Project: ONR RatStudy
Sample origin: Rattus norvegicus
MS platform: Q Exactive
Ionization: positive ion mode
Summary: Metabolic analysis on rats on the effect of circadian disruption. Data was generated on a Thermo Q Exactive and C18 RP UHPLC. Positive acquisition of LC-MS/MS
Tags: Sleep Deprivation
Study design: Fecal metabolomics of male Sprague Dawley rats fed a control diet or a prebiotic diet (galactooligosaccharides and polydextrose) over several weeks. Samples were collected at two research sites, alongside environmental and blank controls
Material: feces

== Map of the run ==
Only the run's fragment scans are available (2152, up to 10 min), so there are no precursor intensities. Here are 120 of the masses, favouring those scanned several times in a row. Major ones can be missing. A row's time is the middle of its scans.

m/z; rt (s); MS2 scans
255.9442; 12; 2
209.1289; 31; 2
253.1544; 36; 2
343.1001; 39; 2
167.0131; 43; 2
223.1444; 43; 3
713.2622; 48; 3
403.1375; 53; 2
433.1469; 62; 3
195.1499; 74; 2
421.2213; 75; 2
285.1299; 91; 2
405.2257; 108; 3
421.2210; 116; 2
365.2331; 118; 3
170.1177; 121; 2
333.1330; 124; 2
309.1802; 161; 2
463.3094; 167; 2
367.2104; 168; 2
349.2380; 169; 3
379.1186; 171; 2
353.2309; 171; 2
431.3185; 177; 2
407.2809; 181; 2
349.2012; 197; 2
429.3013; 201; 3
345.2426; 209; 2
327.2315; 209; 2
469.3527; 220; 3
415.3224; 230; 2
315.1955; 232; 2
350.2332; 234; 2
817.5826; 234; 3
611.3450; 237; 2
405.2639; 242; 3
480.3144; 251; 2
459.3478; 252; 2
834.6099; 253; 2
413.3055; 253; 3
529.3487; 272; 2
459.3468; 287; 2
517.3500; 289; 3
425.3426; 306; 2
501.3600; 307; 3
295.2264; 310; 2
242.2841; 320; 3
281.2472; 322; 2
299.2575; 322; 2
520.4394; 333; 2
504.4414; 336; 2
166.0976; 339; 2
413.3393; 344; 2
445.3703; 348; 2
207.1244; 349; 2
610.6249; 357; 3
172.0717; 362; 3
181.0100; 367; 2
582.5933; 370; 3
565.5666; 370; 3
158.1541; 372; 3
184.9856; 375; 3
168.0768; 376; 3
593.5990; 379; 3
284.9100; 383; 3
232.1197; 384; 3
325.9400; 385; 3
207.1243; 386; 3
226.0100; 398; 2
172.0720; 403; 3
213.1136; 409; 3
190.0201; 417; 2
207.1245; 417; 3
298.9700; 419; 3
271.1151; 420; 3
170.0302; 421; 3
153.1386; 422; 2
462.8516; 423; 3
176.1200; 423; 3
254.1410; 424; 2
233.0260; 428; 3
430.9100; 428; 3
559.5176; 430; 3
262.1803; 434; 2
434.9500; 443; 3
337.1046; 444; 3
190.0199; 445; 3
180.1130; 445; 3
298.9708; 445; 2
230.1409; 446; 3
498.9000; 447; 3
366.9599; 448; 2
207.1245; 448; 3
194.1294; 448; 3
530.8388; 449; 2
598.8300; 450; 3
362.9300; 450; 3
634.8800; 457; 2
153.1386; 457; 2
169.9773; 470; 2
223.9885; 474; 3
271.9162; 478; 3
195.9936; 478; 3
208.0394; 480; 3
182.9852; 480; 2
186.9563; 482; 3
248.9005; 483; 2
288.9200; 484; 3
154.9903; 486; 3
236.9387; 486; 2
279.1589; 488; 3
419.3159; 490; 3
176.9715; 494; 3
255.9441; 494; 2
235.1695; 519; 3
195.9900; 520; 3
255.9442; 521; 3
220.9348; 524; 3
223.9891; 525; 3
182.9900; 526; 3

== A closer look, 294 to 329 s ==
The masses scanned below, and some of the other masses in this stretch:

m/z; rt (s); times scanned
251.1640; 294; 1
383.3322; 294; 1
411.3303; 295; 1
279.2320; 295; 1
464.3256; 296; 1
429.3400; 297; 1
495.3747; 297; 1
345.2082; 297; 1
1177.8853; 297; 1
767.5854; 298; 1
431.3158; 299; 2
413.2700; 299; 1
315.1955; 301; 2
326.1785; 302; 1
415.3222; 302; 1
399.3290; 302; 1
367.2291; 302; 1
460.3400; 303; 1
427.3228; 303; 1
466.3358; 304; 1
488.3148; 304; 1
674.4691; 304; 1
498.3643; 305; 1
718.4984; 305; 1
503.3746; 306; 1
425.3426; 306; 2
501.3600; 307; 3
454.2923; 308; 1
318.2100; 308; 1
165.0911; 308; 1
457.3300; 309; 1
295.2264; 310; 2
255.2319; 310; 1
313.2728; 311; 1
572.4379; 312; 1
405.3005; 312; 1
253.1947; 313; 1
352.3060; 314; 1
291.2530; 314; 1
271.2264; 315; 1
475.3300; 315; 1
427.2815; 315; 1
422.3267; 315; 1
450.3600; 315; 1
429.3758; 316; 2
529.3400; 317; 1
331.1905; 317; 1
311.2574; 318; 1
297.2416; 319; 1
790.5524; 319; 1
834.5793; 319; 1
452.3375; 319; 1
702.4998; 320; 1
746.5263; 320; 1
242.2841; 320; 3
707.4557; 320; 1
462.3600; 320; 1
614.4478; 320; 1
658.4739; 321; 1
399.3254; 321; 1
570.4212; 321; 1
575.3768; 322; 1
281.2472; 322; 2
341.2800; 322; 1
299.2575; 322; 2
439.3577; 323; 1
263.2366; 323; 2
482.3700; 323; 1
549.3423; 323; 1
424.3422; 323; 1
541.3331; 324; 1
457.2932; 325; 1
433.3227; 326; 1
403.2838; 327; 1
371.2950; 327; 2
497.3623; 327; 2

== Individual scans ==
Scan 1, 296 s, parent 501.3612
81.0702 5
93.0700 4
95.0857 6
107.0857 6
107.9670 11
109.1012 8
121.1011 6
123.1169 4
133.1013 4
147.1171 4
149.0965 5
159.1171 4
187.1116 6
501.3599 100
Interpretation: Formula candidates: C28H53O5S+, score 0.26. Fragments with one fitting formula: 159.1171 C12H15+, 147.1171 C11H15+, 133.1013 C10H13+, 123.1169 C9H15+, 121.1011 C9H13+, 109.1012 C8H13+, 107.0857 C8H11+, 95.0857 C7H11+, 93.0700 C7H9+, 81.0702 C6H9+.

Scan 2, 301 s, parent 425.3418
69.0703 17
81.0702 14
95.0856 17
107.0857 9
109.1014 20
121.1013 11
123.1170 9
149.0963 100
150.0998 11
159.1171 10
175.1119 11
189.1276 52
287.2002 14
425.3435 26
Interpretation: Ion C29H45O2+, likely [M+H]+ of C29H44O2; structure open. (p = 0.81).
Ranked candidates for C29H44O2 [M+H]+:
0.44 alpha-Tocotrienol, CC(C)=CCCC(C)=CCCC(C)=CCCC1(C)CCc2c(C)c(O)c(C)c(C)c2O1
0.03 CC(=CCCC(C)=CCCC(C)=CCCC1(C)CCc2c(C)cc(C)c(C)c2O1)CO (in silico)
0.53 none of these
Peaks:
69.0703 = C5H9+
81.0702 = C6H9+
95.0856 = C7H11+
107.0857 = C8H11+
109.1014 = C8H13+
121.1013 = C9H13+
123.1170 = C9H15+
149.0963 = C10H13O+
159.1171 = C12H15+
175.1119 = C12H15O+
189.1276 = C13H17O+
287.2002 = C19H27O2+ (loss of C10H18)
425.3435 = C29H45O2+ precursor

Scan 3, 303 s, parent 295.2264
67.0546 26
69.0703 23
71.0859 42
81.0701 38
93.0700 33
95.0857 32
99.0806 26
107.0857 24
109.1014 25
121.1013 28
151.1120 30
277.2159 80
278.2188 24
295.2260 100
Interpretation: Ion C18H31O3+, likely [M+H]+ of C18H30O3; structure open. (p = 0.96). Class: Fatty Acyls.
Peaks:
67.0546 = C5H7+
69.0703 = C5H9+
71.0859 = C5H11+
81.0701 = C6H9+
93.0700 = C7H9+
95.0857 = C7H11+
99.0806 = C6H11O+ (loss of C12H20O2)
107.0857 = C8H11+ (loss of C10H20O3)
109.1014 = C8H13+ (loss of C10H18O3)
121.1013 = C9H13+ (loss of C9H18O3)
151.1120 = C10H15O+ (loss of C8H16O2)
277.2159 = C18H29O2+ (loss of H2O)
295.2260 = C18H31O3+ precursor

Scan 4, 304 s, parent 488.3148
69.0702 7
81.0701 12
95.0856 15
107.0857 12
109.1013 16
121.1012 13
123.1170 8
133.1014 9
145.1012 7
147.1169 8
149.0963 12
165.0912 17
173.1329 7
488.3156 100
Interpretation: Formula candidates: C32H42NO3+, score 0.21. Fragments with one fitting formula: 173.1329 C13H17+, 147.1169 C11H15+, 145.1012 C11H13+, 133.1014 C10H13+, 123.1170 C9H15+, 121.1012 C9H13+, 109.1013 C8H13+, 107.0857 C8H11+, 95.0856 C7H11+, 81.0701 C6H9+, 69.0702 C5H9+.

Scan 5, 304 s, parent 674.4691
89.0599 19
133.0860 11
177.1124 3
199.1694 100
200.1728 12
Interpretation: Likely CCCCCCCCCC(=O)OCCOCCOCCOCCOCCOCCOCCOCCOCCOCCOCCO (C32H64O13, [M+NH4]+). (p = 0.75). Class: Fatty Acyls.
Ranked candidates for C32H64O13 [M+NH4]+:
0.75 CCCCCCCCCC(=O)OCCOCCOCCOCCOCCOCCOCCOCCOCCOCCOCCO
0.25 none of these
Peaks:
89.0599 = C4H9O2+
133.0860 = C6H13O3+
199.1694 = C12H23O2+

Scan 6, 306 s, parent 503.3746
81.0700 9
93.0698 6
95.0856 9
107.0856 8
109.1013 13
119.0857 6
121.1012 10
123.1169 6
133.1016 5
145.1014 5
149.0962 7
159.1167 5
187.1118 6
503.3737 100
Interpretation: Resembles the [M+H-H2O]+ spectrum of alisol A 24-acetate (CC(=O)OC(C(O)CC(C)C1=C2CC(O)C3C4(C)CCC(=O)C(C)(C)C4CCC3(C)C2(C)CC1)C(C)(C)O, m/z 515.3731); the precursor differs by -C. Ion formula C31H51O5+. Treat the relationship as a lead only.
Peaks:
81.0700 = C6H9+
93.0698 = C7H9+
95.0856 = C7H11+
107.0856 = C8H11+
109.1013 = C8H13+
119.0857 = C9H11+
121.1012 = C9H13+
123.1169 = C9H15+
133.1016 = C10H13+
145.1014 = C11H13+
149.0962 = C10H13O+
159.1167 = C12H15+
503.3737 = C31H51O5+ precursor

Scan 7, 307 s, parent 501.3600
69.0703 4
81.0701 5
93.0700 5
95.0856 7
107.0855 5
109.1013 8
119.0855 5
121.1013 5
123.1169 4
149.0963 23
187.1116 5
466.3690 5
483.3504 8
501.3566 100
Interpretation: Best ion formula, uncertain: C31H49O5+. A better scan would help confirm this. (p = 0.57).
Peaks:
69.0703 = C5H9+
81.0701 = C6H9+
93.0700 = C7H9+
95.0856 = C7H11+
107.0855 = C8H11+
109.1013 = C8H13+
119.0855 = C9H11+
121.1013 = C9H13+
123.1169 = C9H15+
149.0963 = C10H13O+
187.1116 = C13H15O+
483.3504 = C31H47O4+ (loss of H2O)
501.3566 = C31H49O5+ precursor

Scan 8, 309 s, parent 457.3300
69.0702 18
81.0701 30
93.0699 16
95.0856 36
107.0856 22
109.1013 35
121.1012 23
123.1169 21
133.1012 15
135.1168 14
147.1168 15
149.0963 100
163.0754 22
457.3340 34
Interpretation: Best ion formula, uncertain: C29H45O4+. (p = 0.50).
Peaks:
69.0702 = C5H9+
81.0701 = C6H9+
93.0699 = C7H9+
95.0856 = C7H11+
107.0856 = C8H11+
109.1013 = C8H13+
121.1012 = C9H13+
123.1169 = C9H15+
133.1012 = C10H13+
135.1168 = C10H15+
147.1168 = C11H15+
149.0963 = C10H13O+
163.0754 = C10H11O2+
457.3340 = C29H45O4+ precursor

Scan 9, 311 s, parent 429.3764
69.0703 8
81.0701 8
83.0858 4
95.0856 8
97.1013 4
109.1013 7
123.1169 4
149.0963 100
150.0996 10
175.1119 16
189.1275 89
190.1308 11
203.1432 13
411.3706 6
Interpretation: Best ion formula, uncertain: C29H49O2+. A better scan would help confirm this. (p = 0.70).
Peaks:
69.0703 = C5H9+
81.0701 = C6H9+
83.0858 = C6H11+
95.0856 = C7H11+
109.1013 = C8H13+
123.1169 = C9H15+
149.0963 = C10H13O+
175.1119 = C12H15O+
189.1275 = C13H17O+
203.1432 = C14H19O+

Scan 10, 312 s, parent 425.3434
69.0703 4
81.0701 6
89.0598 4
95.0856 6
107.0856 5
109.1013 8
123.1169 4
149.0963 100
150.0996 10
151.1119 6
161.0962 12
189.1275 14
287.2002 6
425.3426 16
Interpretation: [M+H]+ of C29H44O2; a weak lead is alpha-Tocotrienol, CC(C)=CCCC(C)=CCCC(C)=CCCC1(C)CCc2c(C)c(O)c(C)c(C)c2O1 or something close to it. (p = 0.51). Class: Prenol lipids.
Ranked candidates for C29H44O2 [M+H]+:
0.31 alpha-Tocotrienol, CC(C)=CCCC(C)=CCCC(C)=CCCC1(C)CCc2c(C)c(O)c(C)c(C)c2O1
0.06 CC(=CCCC(C)=CCCC(C)=CCCC1(C)CCc2c(C)cc(C)c(C)c2O1)CO (in silico)
0.03 CC(C)C1=C2C3CCC4C(C)(CCC5C(C)(C)CCCC54C)C3CCC2(C=O)CC1=O
0.60 none of these
Peaks:
69.0703 = C5H9+
81.0701 = C6H9+
95.0856 = C7H11+
107.0856 = C8H11+
109.1013 = C8H13+
149.0963 = C10H13O+
151.1119 = C10H15O+
161.0962 = C11H13O+
189.1275 = C13H17O+
287.2002 = C19H27O2+ (loss of C10H18)
425.3426 = C29H45O2+ precursor

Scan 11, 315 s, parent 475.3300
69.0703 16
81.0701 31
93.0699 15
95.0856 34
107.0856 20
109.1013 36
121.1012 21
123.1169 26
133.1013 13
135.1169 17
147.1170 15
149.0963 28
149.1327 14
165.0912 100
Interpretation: Fragments with one fitting formula: 149.1327 C11H17+, 147.1170 C11H15+, 135.1169 C10H15+, 133.1013 C10H13+, 123.1169 C9H15+, 121.1012 C9H13+, 109.1013 C8H13+, 107.0856 C8H11+, 95.0856 C7H11+, 93.0699 C7H9+, 81.0701 C6H9+, 69.0703 C5H9+.

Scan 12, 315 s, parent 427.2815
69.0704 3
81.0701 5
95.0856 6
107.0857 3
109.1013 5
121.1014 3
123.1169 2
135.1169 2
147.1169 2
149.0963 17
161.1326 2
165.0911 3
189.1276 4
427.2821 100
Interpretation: Ion C25H40NaO4+, likely [M+Na]+ of C25H40O4; structure open. (p = 0.78).
Peaks:
69.0704 = C5H9+
81.0701 = C6H9+
95.0856 = C7H11+
107.0857 = C8H11+
109.1013 = C8H13+
121.1014 = C9H13+
123.1169 = C9H15+
135.1169 = C10H15+
147.1169 = C11H15+
149.0963 = C10H13O+
161.1326 = C12H17+
165.0911 = C10H13O2+
189.1276 = C13H17O+
427.2821 = C25H40NaO4+ precursor

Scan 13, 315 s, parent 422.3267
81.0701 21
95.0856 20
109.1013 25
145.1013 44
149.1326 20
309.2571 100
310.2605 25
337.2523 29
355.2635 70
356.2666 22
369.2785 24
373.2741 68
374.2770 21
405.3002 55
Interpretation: Elutes with scan 12, and together they fit one molecule, C25H40O4, as [M+Na]+ there and [M+NH4]+ here. methyl (3alpha)-3-hydroxy-12-oxocholan-24-oate, COC(=O)CCC(C)C1CCC2C3CCC4CC(O)CCC4(C)C3CC(=O)C12C or a close isomer (C25H40O4, [M+NH4]+). (p = 0.90). Class: Steroids and steroid derivatives.
Ranked candidates for C25H40O4 [M+NH4]+:
0.35 methyl (3alpha)-3-hydroxy-12-oxocholan-24-oate, COC(=O)CCC(C)C1CCC2C3CCC4CC(O)CCC4(C)C3CC(=O)C12C
0.09 COC1CCC2(C)C(CCC3C2CC(=O)C2(C)C(C(C)CCC(=O)O)CCC32)C1
0.03 COC(=O)CCC(C)C1CCC2C3CCC4CCCCC4(C)C3C(O)C(=O)C12C
0.53 none of these
Peaks:
81.0701 = C6H9+
95.0856 = C7H11+
109.1013 = C8H13+
145.1013 = C11H13+
149.1326 = C11H17+
309.2571 = C23H33+
337.2523 = C24H33O+
355.2635 = C24H35O2+
369.2785 = C25H37O2+ (loss of 2 H2O + NH3)
373.2741 = C24H37O3+
405.3002 = C25H41O4+ (loss of NH3)

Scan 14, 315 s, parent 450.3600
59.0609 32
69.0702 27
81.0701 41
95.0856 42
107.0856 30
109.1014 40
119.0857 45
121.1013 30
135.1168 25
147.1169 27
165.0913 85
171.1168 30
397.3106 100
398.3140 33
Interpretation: Best ion formula, uncertain: C27H48NO4+. (p = 0.61).
Peaks:
69.0702 = C5H9+
81.0701 = C6H9+
95.0856 = C7H11+
107.0856 = C8H11+
109.1014 = C8H13+
119.0857 = C9H11+
121.1013 = C9H13+
135.1168 = C10H15+
147.1169 = C11H15+
165.0913 = C10H13O2+
171.1168 = C13H15+
397.3106 = C27H41O2+ (loss of 2 H2O + NH3)

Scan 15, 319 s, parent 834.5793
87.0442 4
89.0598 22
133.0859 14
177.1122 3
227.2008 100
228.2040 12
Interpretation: [M+NH4]+ of C40H80O16; probably CCCCCCCCCCCC(=O)OCCOCCOCCOCCOCCOCCOCCOCCOCCOCCOCCOCCOCCOCCO or a near isomer. (p = 0.75). Class: Fatty Acyls.
Peaks:
89.0598 = C4H9O2+
133.0859 = C6H13O3+
227.2008 = C14H27O2+

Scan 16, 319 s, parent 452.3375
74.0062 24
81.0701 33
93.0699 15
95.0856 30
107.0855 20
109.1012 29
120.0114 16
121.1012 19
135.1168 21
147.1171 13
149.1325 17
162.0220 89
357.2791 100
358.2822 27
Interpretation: Ion C26H46NO5+, likely [M+NH4]+ of C26H42O5; structure open. (p = 0.76). Class: Steroids and steroid derivatives.
Ranked candidates for C26H42O5 [M+NH4]+:
0.14 CC(=O)OC1CC2CC(O)CCC2(C)C2CCC3(C)C(C(C)CCC(=O)O)CCC3C12
0.07 CC(=O)OC1CC2C(CCC3CC(O)CCC32C)C2CCC(C(C)CCC(=O)O)C12C
0.03 CC(=O)OC1CCC2(C)C3CCC4(C)C(C(C)CCC(=O)O)CCC4C3CCC2(O)C1
0.76 none of these
Peaks:
81.0701 = C6H9+
93.0699 = C7H9+
95.0856 = C7H11+
107.0855 = C8H11+
109.1012 = C8H13+
121.1012 = C9H13+
135.1168 = C10H15+
147.1171 = C11H15+
149.1325 = C11H17+
357.2791 = C24H37O2+

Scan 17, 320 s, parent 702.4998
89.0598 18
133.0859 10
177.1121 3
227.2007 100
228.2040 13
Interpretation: [M+NH4]+ of C34H68O13; probably CCCCCCCCCCCC(=O)OCCOCCOCCOCCOCCOCCOCCOCCOCCOCCOCCO or a near isomer. (p = 0.76). Class: Fatty Acyls.
Peaks:
89.0598 = C4H9O2+
133.0859 = C6H13O3+
227.2007 = C14H27O2+

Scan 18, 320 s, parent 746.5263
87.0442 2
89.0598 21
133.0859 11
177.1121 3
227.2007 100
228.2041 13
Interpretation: [M+NH4]+ of C36H72O14; probably CCCCCCCCCCCC(=O)OCCOCCOCCOCCOCCOCCOCCOCCOCCOCCOCCOCCO or a near isomer. (p = 0.71). Class: Fatty Acyls.
Peaks:
89.0598 = C4H9O2+
133.0859 = C6H13O3+
227.2007 = C14H27O2+

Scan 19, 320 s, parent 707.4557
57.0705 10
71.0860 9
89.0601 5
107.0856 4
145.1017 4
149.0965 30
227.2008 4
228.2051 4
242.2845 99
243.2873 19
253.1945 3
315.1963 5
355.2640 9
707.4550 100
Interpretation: Elutes with scan 17, and together they fit one molecule, C34H68O13, as [M+NH4]+ there and [M+Na]+ here. So this ion is probably C34H68NaO13+.

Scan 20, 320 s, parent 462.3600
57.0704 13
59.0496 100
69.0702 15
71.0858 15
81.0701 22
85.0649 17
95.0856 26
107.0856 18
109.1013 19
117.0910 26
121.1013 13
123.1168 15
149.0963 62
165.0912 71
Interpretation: Formula candidates: C28H48NO4+, score 0.73. Assuming C28H48NO4+: assigned ions: 165.0912 C10H13O2+, 149.0963 C10H13O+, 123.1168 C9H15+, 121.1013 C9H13+, 117.0910 C6H13O2+, 109.1013 C8H13+, 107.0856 C8H11+, 95.0856 C7H11+, 85.0649 C5H9O+, 81.0701 C6H9+, 71.0858 C5H11+, 69.0702 C5H9+, 59.0496 C3H7O+, 57.0704 C4H9+.

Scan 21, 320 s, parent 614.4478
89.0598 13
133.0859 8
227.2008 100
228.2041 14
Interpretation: [M+NH4]+ of C30H60O11; a weak lead is CCCCCCCCCCCC(=O)OCCOCCOCCOCCOCCOCCOCCOCCOCCO or something close to it. (p = 0.68). Class: Fatty Acyls.
Peaks:
89.0598 = C4H9O2+
133.0859 = C6H13O3+
227.2008 = C14H27O2+

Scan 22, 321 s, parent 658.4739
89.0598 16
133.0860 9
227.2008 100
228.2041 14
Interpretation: [M+NH4]+ of C32H64O12; a weak lead is CCCCCCCCCCCC(=O)OCCOCCOCCOCCOCCOCCOCCOCCOCCOCCO or something close to it. (p = 0.69). Class: Fatty Acyls.
Peaks:
89.0598 = C4H9O2+
133.0860 = C6H13O3+
227.2008 = C14H27O2+

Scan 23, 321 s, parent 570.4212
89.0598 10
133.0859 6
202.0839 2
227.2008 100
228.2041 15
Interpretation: [M+NH4]+ of C28H56O10; probably CCCCCCCCCCCC(=O)OCCOCCOCCOCCOCCOCCOCCOCCO or a near isomer. (p = 0.76). Class: Fatty Acyls.
Peaks:
89.0598 = C4H9O2+
133.0859 = C6H13O3+
227.2008 = C14H27O2+

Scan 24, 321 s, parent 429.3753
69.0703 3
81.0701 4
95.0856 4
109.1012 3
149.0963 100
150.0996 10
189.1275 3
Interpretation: Ion C29H49O2+, likely [M+H]+ of C29H48O2; structure open. (p = 0.71). Class: Prenol lipids.
Ranked candidates for C29H48O2 [M+H]+:
0.10 CC(=CCCC(C)CCCC1(C)CCc2c(C)c(O)c(C)c(C)c2O1)CCCC(C)C
0.03 Cc1cc(C)c2c(c1C)OC(C)(CCCC(C)CCCC(C)CCCC1(C)CO1)CC2 (in silico)
0.87 none of these
Peaks:
149.0963 = C10H13O+

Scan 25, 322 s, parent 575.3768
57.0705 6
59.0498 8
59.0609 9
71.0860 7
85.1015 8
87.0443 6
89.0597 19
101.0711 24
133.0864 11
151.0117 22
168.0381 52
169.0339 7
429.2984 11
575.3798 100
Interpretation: Comes out with scan 23, and the two masses fit one molecule, C28H56O10, as [M+NH4]+ there and [M+Na]+ here. So this ion is probably C28H56NaO10+.

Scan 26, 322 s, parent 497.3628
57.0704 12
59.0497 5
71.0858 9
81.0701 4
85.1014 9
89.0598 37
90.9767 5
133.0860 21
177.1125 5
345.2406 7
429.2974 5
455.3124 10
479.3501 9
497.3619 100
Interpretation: Best ion formula, uncertain: C30H50NaO4+. (p = 0.54).
Peaks:
57.0704 = C4H9+
59.0497 = C3H7O+
71.0858 = C5H11+
81.0701 = C6H9+
85.1014 = C6H13+
429.2974 = C25H42NaO4+ (loss of C5H8)
455.3124 = C27H44NaO4+ (loss of C3H6)
479.3501 = C30H48NaO3+ (loss of H2O)
497.3619 = C30H50NaO4+ precursor

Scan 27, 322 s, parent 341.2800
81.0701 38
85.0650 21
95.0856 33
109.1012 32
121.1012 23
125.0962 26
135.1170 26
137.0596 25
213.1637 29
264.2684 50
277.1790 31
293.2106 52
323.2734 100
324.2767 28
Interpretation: Fragments with one fitting formula: 135.1170 C10H15+, 121.1012 C9H13+, 109.1012 C8H13+, 95.0856 C7H11+, 81.0701 C6H9+.

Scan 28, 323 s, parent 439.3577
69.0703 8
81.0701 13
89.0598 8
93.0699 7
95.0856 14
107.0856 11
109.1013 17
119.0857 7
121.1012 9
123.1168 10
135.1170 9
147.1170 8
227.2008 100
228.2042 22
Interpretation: Best ion formula, uncertain: C30H47O2+. (p = 0.81).
Peaks:
69.0703 = C5H9+
81.0701 = C6H9+
93.0699 = C7H9+
95.0856 = C7H11+
107.0856 = C8H11+
109.1013 = C8H13+
119.0857 = C9H11+
121.1012 = C9H13+
123.1168 = C9H15+
135.1170 = C10H15+
147.1170 = C11H15+
227.2008 = C14H27O2+

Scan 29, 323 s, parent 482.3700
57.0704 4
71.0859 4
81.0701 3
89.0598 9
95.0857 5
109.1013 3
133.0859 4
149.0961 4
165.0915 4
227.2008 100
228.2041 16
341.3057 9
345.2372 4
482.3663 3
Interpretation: [M+NH4]+ of C24H48O8; a weak lead is CCCCCCCCCCCC(=O)OCCOCCOCCOCCOCCOCCO or something close to it. (p = 0.50).
Peaks:
89.0598 = C4H9O2+
95.0857 = C7H11+
133.0859 = C6H13O3+
227.2008 = C14H27O2+
341.3057 = C21H41O3+
482.3663 = C24H52NO8+ precursor

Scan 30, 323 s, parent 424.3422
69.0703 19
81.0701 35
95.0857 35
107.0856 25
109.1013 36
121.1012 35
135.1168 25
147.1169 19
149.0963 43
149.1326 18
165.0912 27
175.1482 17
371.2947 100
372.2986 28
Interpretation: [M+NH4]+ of C25H42O4; probably Methyl Deoxycholate, COC(=O)CCC(C)C1CCC2C3CCC4CC(O)CCC4(C)C3CC(O)C12C or a near isomer. (p = 0.80). Class: Steroids and steroid derivatives. A better scan would help confirm this.
Ranked candidates for C25H42O4 [M+NH4]+:
0.35 Methyl Deoxycholate, COC(=O)CCC(C)C1CCC2C3CCC4CC(O)CCC4(C)C3CC(O)C12C
0.07 COC(=O)CCC(C)C1CCC2C3C(O)CC4CC(O)CCC4(C)C3CCC12C
0.03 COC(=O)CCC(C)C1CCC2C3CC(O)C4CC(O)CCC4(C)C3CCC12C
0.03 COC(=O)CCC(C)C1CCC2C3CCC4CC(O)CCC4(C)C3C(O)CC12C
0.52 none of these
Peaks:
69.0703 = C5H9+
81.0701 = C6H9+
95.0857 = C7H11+
107.0856 = C8H11+
109.1013 = C8H13+
121.1012 = C9H13+
135.1168 = C10H15+
147.1169 = C11H15+
149.0963 = C10H13O+
149.1326 = C11H17+
165.0912 = C10H13O2+
175.1482 = C13H19+
371.2947 = C25H39O2+ (loss of 2 H2O + NH3)

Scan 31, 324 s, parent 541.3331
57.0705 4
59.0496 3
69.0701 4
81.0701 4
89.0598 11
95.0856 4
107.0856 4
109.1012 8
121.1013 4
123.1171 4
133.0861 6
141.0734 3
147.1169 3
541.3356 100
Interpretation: Formula candidates: C24H49N2O11+, score 0.27. Fragments with one fitting formula: 147.1169 C11H15+, 123.1171 C9H15+, 121.1013 C9H13+, 109.1012 C8H13+, 107.0856 C8H11+, 95.0856 C7H11+, 89.0598 C4H9O2+, 81.0701 C6H9+, 69.0701 C5H9+, 59.0496 C3H7O+, 57.0705 C4H9+. Possible markers: 89.0598 (polyethylene glycol unit).

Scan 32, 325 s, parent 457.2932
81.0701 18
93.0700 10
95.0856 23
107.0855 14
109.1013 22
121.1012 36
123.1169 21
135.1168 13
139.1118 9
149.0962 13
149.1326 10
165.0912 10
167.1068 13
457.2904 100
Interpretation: C26H42NaO5+ fits the precursor's mass; [M+Na]+ of C26H42O5. Structure not assigned.
Peaks:
81.0701 = C6H9+
93.0700 = C7H9+
95.0856 = C7H11+
107.0855 = C8H11+
109.1013 = C8H13+
121.1012 = C9H13+
123.1169 = C9H15+
135.1168 = C10H15+
139.1118 = C9H15O+
149.0962 = C10H13O+
149.1326 = C11H17+
165.0912 = C10H13O2+
167.1068 = C10H15O2+
457.2904 = C26H42NaO5+ precursor

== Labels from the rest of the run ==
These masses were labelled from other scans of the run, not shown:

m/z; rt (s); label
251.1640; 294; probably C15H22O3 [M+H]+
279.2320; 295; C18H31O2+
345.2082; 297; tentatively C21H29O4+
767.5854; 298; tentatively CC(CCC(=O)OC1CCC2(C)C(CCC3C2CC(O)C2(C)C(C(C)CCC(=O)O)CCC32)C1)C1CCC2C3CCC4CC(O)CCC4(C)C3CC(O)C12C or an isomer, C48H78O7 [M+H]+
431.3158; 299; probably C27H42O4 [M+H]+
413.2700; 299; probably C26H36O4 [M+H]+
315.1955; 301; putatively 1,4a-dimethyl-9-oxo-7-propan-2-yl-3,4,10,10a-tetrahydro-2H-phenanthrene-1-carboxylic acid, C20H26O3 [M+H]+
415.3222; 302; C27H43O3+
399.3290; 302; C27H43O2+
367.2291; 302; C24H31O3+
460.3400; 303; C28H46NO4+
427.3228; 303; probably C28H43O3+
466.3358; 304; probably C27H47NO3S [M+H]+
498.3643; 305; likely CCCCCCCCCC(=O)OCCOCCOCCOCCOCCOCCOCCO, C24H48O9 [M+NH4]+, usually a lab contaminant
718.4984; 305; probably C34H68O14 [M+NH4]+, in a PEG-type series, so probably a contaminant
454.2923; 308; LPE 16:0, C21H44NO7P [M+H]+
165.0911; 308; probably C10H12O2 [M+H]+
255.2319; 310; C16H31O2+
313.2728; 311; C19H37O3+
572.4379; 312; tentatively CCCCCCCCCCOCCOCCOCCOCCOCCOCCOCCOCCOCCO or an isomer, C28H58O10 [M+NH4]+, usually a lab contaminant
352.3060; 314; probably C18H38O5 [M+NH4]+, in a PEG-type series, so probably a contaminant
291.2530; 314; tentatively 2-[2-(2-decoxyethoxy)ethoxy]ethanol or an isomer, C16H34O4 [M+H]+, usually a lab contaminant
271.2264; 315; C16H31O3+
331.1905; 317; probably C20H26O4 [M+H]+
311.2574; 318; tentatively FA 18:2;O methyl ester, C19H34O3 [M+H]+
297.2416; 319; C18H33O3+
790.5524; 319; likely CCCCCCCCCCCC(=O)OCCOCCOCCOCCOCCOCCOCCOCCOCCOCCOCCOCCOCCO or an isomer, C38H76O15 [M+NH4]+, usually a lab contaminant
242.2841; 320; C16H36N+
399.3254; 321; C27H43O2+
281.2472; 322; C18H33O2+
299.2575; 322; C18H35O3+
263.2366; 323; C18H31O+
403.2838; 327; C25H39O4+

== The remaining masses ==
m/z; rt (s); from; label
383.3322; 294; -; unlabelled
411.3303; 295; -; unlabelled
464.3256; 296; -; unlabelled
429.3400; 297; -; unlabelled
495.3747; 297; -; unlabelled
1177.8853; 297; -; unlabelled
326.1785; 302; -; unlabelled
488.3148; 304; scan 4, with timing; probably [M+Na]+ of the molecule that gives 466.3358 (C27H47NO3S)
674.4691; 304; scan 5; likely CCCCCCCCCC(=O)OCCOCCOCCOCCOCCOCCOCCOCCOCCOCCOCCO, C32H64O13 [M+NH4]+, usually a lab contaminant
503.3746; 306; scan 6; C31H51O5+
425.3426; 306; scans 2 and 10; tentatively alpha-Tocotrienol or an isomer, C29H44O2 [M+H]+
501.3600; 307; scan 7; tentatively C31H49O5+
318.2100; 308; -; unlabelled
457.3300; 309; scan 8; tentatively C29H45O4+
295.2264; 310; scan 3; probably C18H30O3 [M+H]+
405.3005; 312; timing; probably [M+H]+ of the molecule that gives 422.3267 (C25H40O4)
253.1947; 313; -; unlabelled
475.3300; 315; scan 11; unlabelled
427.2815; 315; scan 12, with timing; probably [M+Na]+ of the molecule that gives 422.3267 (C25H40O4)
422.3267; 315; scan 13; methyl (3alpha)-3-hydroxy-12-oxocholan-24-oate or an isomer, C25H40O4 [M+NH4]+
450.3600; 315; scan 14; tentatively C27H48NO4+
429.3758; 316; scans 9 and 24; probably C29H48O2 [M+H]+
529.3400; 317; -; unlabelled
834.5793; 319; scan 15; likely CCCCCCCCCCCC(=O)OCCOCCOCCOCCOCCOCCOCCOCCOCCOCCOCCOCCOCCOCCO or an isomer, C40H80O16 [M+NH4]+, usually a lab contaminant
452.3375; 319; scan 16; probably C26H42O5 [M+NH4]+
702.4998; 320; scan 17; likely CCCCCCCCCCCC(=O)OCCOCCOCCOCCOCCOCCOCCOCCOCCOCCOCCO or an isomer, C34H68O13 [M+NH4]+, usually a lab contaminant
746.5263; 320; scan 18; likely CCCCCCCCCCCC(=O)OCCOCCOCCOCCOCCOCCOCCOCCOCCOCCOCCOCCO or an isomer, C36H72O14 [M+NH4]+, usually a lab contaminant
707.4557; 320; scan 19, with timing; probably [M+Na]+ of the molecule that gives 702.4998 (C34H68O13), usually a lab contaminant
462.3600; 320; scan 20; unlabelled
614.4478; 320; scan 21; tentatively CCCCCCCCCCCC(=O)OCCOCCOCCOCCOCCOCCOCCOCCOCCO or an isomer, C30H60O11 [M+NH4]+, usually a lab contaminant
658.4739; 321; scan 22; tentatively CCCCCCCCCCCC(=O)OCCOCCOCCOCCOCCOCCOCCOCCOCCOCCO or an isomer, C32H64O12 [M+NH4]+, usually a lab contaminant
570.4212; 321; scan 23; likely CCCCCCCCCCCC(=O)OCCOCCOCCOCCOCCOCCOCCOCCO or an isomer, C28H56O10 [M+NH4]+, usually a lab contaminant
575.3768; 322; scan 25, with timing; probably [M+Na]+ of the molecule that gives 570.4212 (likely CCCCCCCCCCCC(=O)OCCOCCOCCOCCOCCOCCOCCOCCO or an isomer), usually a lab contaminant
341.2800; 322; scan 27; unlabelled
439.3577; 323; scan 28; tentatively C30H47O2+
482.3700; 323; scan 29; tentatively CCCCCCCCCCCC(=O)OCCOCCOCCOCCOCCOCCO or an isomer, C24H48O8 [M+NH4]+, usually a lab contaminant
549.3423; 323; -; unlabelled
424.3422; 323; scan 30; likely Methyl Deoxycholate or an isomer, C25H42O4 [M+NH4]+
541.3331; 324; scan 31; unlabelled
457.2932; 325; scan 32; probably C26H42O5 [M+Na]+
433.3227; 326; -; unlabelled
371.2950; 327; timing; probably [M+H-2H2O]+ of the molecule that gives 424.3422 (likely Methyl Deoxycholate or an isomer)
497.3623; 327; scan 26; tentatively C30H50NaO4+

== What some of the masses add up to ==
- At 304 s, 2 masses probably come from one molecule, C27H47NO3S: 466.3358 [M+H]+ and 488.3148 [M+Na]+.
- At 315 s, 3 masses probably come from one molecule, methyl (3alpha)-3-hydroxy-12-oxocholan-24-oate or an isomer (C25H40O4): 422.3267 [M+NH4]+, 405.3005 [M+H]+ and 427.2815 [M+Na]+.
- At 320 s, 2 masses probably come from one molecule, likely CCCCCCCCCCCC(=O)OCCOCCOCCOCCOCCOCCOCCOCCOCCOCCOCCO or an isomer (C34H68O13), usually a lab contaminant: 702.4998 [M+NH4]+ and 707.4557 [M+Na]+.
- At 321 s, 2 masses probably come from one molecule, likely CCCCCCCCCCCC(=O)OCCOCCOCCOCCOCCOCCOCCOCCO or an isomer (C28H56O10), usually a lab contaminant: 570.4212 [M+NH4]+ and 575.3768 [M+Na]+.
- At 323 s, 2 masses probably come from one molecule, likely Methyl Deoxycholate or an isomer (C25H42O4): 424.3422 [M+NH4]+ and 371.2950 [M+H-2H2O]+.